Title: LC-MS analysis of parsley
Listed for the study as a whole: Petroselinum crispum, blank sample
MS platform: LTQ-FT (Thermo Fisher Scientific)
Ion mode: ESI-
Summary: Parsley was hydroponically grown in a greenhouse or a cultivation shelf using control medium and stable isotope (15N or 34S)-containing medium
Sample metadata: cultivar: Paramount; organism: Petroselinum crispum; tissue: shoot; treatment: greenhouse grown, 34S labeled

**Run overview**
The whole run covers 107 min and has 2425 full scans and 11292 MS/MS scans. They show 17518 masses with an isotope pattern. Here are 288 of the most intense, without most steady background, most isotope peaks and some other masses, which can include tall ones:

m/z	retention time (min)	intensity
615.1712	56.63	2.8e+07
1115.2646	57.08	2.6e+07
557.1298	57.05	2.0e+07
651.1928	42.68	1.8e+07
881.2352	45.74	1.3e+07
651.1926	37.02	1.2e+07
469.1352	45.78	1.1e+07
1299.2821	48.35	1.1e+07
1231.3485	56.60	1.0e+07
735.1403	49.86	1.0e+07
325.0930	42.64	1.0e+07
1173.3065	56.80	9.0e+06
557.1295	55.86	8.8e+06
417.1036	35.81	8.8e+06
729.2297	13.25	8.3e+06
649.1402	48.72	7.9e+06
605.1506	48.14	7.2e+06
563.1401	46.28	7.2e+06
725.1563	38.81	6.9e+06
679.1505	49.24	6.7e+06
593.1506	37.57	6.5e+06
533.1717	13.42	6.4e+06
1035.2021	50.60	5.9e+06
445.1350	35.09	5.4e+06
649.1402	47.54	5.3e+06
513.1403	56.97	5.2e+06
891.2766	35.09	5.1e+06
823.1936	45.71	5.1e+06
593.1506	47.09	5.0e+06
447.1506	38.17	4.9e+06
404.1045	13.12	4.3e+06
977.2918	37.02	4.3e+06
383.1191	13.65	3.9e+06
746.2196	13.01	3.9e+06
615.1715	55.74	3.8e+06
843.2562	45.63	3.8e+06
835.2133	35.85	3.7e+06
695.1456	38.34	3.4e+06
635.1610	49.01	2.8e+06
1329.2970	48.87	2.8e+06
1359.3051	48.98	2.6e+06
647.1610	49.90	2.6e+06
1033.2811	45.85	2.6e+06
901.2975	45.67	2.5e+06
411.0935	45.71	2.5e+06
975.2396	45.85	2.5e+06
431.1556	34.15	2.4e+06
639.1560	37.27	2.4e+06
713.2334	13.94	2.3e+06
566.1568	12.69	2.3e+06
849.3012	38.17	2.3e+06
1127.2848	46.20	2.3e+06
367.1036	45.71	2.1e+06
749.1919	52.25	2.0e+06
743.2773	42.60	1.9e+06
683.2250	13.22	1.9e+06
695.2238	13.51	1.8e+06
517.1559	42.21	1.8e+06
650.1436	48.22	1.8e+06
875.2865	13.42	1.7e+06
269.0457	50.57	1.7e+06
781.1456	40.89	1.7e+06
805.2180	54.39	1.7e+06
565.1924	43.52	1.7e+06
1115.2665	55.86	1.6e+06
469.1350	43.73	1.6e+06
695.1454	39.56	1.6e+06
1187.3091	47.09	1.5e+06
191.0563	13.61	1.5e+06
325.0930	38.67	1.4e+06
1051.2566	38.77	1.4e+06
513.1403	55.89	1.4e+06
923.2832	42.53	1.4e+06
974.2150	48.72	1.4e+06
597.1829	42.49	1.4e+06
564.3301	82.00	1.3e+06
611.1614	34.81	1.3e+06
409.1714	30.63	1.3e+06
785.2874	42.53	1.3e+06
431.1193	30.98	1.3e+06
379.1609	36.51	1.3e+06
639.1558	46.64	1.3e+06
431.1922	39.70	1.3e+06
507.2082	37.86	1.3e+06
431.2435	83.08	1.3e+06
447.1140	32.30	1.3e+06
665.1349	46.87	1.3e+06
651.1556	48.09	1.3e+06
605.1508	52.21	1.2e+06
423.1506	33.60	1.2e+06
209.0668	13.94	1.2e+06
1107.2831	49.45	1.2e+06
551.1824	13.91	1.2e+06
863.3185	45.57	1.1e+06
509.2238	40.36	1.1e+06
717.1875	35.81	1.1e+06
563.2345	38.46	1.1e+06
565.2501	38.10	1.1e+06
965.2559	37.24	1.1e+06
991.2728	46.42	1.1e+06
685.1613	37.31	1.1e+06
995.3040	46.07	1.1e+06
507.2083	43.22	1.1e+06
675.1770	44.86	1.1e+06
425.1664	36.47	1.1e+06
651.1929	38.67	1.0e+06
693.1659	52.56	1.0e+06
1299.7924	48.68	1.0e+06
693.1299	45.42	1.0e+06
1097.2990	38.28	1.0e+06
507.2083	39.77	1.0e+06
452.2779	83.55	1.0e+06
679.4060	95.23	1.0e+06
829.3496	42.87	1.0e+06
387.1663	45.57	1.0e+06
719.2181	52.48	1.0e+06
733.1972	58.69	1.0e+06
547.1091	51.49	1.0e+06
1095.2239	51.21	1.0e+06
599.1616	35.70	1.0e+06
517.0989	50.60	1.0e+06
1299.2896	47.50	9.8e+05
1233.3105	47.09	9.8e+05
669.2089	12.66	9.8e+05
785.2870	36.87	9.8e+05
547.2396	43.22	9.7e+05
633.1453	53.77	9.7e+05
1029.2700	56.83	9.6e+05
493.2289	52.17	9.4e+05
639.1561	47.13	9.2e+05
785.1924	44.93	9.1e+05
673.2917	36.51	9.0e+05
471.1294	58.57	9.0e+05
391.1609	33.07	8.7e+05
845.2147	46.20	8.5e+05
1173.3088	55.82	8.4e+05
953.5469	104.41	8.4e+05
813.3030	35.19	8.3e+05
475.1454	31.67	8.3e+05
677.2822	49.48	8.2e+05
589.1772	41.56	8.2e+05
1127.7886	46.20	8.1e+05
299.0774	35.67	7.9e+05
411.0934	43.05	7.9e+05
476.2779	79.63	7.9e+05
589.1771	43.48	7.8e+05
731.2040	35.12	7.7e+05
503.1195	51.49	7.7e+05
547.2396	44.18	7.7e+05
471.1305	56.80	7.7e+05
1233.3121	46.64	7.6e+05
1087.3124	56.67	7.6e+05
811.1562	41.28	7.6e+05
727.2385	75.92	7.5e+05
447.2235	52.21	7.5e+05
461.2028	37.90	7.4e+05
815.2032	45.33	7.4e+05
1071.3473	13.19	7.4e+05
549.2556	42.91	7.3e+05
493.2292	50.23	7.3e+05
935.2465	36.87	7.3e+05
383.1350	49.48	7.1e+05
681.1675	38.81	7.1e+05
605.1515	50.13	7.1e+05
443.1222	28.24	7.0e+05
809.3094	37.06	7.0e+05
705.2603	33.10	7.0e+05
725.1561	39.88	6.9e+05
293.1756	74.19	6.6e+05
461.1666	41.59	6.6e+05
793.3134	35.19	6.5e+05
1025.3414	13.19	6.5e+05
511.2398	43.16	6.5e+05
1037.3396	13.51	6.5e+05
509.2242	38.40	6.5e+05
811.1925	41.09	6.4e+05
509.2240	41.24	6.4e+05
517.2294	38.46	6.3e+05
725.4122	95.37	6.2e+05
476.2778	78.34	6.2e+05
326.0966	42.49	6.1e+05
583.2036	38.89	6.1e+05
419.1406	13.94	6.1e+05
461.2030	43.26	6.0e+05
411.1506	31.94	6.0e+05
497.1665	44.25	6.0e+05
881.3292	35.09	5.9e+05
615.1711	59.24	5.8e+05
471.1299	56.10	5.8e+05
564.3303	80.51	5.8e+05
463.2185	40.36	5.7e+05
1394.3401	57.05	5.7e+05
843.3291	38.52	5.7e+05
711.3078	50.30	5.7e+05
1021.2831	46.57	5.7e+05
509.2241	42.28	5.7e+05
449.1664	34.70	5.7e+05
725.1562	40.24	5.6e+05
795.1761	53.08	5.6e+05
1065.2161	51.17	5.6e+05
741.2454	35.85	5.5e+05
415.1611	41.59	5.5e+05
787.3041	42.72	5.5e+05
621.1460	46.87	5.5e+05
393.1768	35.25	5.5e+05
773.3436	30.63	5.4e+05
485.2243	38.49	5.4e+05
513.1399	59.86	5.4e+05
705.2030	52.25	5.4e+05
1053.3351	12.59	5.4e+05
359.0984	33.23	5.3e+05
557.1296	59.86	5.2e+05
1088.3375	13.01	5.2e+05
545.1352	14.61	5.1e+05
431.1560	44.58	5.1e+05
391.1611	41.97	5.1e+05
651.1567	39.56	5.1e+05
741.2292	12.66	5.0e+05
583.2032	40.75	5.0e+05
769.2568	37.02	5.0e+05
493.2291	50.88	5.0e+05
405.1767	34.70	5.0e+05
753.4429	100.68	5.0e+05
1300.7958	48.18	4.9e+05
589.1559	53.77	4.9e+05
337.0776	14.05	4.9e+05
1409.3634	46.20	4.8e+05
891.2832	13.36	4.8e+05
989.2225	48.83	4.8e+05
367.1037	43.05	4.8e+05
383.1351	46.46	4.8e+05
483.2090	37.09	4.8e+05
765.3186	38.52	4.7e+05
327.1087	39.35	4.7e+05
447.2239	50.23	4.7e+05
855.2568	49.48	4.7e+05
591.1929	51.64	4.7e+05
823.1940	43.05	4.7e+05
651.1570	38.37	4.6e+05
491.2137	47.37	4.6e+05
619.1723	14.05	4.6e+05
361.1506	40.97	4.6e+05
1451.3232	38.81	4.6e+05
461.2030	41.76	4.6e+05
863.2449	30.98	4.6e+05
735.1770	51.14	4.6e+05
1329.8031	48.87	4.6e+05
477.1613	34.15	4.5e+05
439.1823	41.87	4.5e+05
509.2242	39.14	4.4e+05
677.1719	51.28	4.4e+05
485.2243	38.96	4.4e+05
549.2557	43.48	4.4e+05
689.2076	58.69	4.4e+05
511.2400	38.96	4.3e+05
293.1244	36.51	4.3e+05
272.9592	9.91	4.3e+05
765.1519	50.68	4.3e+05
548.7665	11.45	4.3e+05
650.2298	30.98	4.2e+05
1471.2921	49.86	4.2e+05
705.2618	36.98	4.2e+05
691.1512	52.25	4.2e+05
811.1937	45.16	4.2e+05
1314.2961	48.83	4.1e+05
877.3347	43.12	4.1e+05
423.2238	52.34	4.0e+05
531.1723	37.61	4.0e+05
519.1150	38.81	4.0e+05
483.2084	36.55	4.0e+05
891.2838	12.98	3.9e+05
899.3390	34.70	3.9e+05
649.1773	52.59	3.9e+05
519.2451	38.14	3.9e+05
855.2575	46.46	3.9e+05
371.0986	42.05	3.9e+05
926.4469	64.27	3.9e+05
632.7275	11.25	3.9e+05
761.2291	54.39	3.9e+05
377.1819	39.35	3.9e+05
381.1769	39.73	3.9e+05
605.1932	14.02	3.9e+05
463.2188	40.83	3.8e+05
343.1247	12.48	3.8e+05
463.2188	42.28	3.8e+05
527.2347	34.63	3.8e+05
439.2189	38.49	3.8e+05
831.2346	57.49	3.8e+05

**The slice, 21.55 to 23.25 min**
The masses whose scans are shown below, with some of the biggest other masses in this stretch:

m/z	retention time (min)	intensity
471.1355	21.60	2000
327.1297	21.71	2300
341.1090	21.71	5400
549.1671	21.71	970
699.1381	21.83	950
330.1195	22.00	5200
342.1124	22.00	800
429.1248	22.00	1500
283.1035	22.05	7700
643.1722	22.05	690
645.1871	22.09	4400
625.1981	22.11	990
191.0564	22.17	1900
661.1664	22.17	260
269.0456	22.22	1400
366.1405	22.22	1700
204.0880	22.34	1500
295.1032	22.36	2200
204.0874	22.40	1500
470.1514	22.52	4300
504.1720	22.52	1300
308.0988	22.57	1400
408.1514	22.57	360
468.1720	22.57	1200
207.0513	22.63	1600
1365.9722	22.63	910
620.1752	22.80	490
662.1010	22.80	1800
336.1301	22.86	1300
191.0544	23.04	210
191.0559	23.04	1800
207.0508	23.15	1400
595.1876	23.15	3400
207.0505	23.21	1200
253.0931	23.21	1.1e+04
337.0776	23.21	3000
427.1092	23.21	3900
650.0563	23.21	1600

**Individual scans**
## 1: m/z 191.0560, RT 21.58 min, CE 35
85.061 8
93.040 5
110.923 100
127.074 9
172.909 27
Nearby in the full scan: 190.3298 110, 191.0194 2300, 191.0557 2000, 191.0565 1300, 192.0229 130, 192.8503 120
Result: Best ion formula, uncertain: C7H11O6-. Some main peaks are unassigned, so the spectrum may be mixed. The spectrum may be mixed.

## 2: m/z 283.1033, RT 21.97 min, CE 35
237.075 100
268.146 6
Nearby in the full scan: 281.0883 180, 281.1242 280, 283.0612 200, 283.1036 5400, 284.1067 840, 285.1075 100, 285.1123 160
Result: Composition C10H19O9-; not identified further. A better scan would help confirm this. Some main peaks are unassigned, so the spectrum may be mixed.

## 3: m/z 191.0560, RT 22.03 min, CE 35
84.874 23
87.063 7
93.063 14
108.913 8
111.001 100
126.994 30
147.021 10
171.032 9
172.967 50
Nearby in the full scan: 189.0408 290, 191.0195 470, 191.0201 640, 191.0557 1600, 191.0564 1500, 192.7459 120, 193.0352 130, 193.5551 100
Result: Best ion formula, uncertain: C7H11O6-. Some main peaks are unassigned, so the spectrum may be mixed. The spectrum may be mixed.

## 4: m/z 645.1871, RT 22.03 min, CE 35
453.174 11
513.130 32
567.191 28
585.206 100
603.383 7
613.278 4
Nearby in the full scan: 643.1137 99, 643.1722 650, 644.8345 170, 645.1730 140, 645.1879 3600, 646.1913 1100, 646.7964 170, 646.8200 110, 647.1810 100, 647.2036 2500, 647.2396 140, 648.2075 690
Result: Formula candidates: C37H29N2O9- 0.23.

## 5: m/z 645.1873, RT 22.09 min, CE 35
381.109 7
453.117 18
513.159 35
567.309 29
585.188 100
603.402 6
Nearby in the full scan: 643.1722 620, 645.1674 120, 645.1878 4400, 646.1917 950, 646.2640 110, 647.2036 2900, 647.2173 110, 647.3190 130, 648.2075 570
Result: Formula candidates: C37H29N2O9- 0.24.

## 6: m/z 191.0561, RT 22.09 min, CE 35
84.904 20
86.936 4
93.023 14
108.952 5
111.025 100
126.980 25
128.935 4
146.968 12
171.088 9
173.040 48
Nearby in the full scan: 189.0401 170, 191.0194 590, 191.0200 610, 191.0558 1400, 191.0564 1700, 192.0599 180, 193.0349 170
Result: Best ion formula, uncertain: C7H11O6-. Some main peaks are unassigned, so the spectrum may be mixed. The spectrum may be mixed.

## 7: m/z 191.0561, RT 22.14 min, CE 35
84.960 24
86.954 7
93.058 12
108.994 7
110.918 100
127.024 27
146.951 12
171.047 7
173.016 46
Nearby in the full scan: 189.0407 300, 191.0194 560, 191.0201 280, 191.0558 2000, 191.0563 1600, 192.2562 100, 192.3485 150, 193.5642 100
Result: Best ion formula, uncertain: C7H11O6-. A better scan would help confirm this. Some main peaks are unassigned, so the spectrum may be mixed. The spectrum may be mixed.

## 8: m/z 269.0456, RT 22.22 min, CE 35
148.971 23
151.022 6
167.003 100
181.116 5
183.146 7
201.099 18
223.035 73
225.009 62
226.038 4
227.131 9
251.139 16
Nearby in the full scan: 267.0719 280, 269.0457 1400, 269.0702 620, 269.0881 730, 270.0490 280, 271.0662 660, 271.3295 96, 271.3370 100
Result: Composition C15H9O5-; not identified further. A better scan would help confirm this. Some main peaks are unassigned, so the spectrum may be mixed.

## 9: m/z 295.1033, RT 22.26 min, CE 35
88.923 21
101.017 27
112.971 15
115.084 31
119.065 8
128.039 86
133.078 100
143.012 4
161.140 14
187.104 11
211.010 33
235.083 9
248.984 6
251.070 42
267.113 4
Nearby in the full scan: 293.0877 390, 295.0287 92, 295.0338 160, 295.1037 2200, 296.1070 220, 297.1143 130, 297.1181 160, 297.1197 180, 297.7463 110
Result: No confident match or formula.

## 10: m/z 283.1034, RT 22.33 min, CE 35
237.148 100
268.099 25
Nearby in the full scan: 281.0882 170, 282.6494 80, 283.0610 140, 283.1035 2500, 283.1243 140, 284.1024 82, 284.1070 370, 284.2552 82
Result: Composition C10H19O9-; not identified further. A better scan would help confirm this. Some main peaks are unassigned, so the spectrum may be mixed.

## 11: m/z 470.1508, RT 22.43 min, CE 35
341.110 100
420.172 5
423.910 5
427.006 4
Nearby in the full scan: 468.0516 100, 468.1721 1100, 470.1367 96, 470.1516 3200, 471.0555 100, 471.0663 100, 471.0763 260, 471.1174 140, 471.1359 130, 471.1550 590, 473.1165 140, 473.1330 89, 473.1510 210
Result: Best ion formula, uncertain: C17H28NO14-.

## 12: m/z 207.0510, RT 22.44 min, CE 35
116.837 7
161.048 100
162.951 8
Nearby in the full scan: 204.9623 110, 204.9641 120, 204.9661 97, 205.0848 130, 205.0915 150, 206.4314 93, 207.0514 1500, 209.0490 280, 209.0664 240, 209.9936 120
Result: Best ion formula, uncertain: C7H11O7-.

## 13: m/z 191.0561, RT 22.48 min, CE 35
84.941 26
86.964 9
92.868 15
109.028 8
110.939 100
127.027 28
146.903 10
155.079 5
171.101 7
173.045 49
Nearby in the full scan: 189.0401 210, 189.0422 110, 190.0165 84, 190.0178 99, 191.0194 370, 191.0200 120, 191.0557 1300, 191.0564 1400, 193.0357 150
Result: Composition C7H11O6-; not identified further. Some main peaks are unassigned, so the spectrum may be mixed. The spectrum may be mixed.

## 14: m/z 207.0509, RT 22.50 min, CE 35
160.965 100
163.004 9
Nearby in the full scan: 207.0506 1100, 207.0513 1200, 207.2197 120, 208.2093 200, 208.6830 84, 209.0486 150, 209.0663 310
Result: Best ion formula, uncertain: C7H11O7-. A better scan would help confirm this. Some main peaks are unassigned, so the spectrum may be mixed. The spectrum may be mixed.

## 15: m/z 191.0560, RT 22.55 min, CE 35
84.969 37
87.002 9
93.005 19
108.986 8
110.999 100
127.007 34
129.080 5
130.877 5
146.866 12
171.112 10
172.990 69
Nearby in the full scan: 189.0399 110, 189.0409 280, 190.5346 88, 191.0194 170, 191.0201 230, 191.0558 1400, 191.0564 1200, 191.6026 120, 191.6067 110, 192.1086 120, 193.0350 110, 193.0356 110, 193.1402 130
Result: Best ion formula, uncertain: C7H11O6-. Some main peaks are unassigned, so the spectrum may be mixed. The spectrum may be mixed.

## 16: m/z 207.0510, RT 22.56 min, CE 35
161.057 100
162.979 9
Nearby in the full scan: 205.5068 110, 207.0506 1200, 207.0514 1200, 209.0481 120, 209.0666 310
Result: Best ion formula, uncertain: C7H11O7-. A better scan would help confirm this. Some main peaks are unassigned, so the spectrum may be mixed. The spectrum may be mixed.

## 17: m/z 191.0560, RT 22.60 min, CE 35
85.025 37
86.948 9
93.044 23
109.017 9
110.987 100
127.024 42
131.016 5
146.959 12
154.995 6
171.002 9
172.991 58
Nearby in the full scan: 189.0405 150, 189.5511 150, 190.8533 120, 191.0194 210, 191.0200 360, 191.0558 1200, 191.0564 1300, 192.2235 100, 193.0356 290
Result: Best ion formula, uncertain: C7H11O6-. Some main peaks are unassigned, so the spectrum may be mixed. The spectrum may be mixed.

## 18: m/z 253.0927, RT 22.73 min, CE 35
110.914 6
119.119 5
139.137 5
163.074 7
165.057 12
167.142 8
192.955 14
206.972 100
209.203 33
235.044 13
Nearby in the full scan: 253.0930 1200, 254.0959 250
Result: Best ion formula, uncertain: C9H17O8-. A better scan would help confirm this. Some main peaks are unassigned, so the spectrum may be mixed.

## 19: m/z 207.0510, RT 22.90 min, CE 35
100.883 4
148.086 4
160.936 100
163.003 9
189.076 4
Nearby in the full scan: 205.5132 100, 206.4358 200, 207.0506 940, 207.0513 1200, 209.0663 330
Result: Best ion formula, uncertain: C7H11O7-. Some main peaks are unassigned, so the spectrum may be mixed. The spectrum may be mixed.

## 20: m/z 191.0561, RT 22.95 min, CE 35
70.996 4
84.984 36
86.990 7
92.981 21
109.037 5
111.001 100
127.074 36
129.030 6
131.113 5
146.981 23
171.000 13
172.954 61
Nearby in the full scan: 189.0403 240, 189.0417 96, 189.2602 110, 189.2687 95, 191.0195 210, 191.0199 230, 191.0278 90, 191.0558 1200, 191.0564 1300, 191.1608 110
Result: Composition C7H11O6-; not identified further. A better scan would help confirm this. Some main peaks are unassigned, so the spectrum may be mixed. The spectrum may be mixed.

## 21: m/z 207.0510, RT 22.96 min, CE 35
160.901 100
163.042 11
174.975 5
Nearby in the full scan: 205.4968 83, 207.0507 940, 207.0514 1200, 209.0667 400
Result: Best ion formula, uncertain: C7H11O7-. A better scan would help confirm this. Some main peaks are unassigned, so the spectrum may be mixed.

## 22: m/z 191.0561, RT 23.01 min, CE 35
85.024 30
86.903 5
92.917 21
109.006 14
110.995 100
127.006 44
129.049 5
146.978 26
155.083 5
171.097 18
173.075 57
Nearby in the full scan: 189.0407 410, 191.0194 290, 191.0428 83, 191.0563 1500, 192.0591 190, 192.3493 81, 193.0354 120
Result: Composition C7H11O6-; not identified further. A better scan would help confirm this. Some main peaks are unassigned, so the spectrum may be mixed.

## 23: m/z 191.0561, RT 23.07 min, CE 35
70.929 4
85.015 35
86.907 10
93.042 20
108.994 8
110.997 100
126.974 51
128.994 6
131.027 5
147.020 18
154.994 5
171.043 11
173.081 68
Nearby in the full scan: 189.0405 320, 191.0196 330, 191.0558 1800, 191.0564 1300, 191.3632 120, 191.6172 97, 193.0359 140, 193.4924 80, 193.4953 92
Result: Composition C7H11O6-; not identified further. A better scan would help confirm this. Some main peaks are unassigned, so the spectrum may be mixed. The spectrum may be mixed.

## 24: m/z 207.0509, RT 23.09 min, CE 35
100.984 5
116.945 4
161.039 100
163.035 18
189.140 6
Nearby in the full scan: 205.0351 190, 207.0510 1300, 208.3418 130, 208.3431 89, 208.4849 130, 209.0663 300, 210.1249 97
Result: Best ion formula, uncertain: C7H11O7-. A better scan would help confirm this. Some main peaks are unassigned, so the spectrum may be mixed.

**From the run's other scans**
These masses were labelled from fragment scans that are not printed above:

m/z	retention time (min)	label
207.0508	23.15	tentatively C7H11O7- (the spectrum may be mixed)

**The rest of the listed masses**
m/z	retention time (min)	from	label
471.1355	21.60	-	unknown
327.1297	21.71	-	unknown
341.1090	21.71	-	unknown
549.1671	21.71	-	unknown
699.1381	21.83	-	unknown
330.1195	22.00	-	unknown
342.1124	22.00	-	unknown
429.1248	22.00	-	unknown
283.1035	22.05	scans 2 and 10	probably C10H19O9- (the spectrum may be mixed)
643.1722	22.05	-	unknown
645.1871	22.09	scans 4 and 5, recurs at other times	unknown (perhaps background, or a peak's tail)
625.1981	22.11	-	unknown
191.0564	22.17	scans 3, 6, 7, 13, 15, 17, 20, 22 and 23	tentatively C7H11O6- (the spectrum may be mixed)
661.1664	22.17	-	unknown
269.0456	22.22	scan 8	probably C15H9O5- (the spectrum may be mixed)
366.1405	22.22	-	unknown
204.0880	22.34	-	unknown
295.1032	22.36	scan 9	unknown
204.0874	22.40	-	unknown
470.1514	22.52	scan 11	tentatively C17H28NO14-
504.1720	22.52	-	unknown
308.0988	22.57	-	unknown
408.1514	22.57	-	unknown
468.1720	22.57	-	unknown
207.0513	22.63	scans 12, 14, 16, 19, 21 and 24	tentatively C7H11O7-
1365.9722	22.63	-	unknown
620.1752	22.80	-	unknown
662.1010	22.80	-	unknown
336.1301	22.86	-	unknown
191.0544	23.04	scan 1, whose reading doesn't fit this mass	unknown
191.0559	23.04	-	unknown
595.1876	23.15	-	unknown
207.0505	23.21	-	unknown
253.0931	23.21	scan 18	tentatively C9H17O8- (the spectrum may be mixed)
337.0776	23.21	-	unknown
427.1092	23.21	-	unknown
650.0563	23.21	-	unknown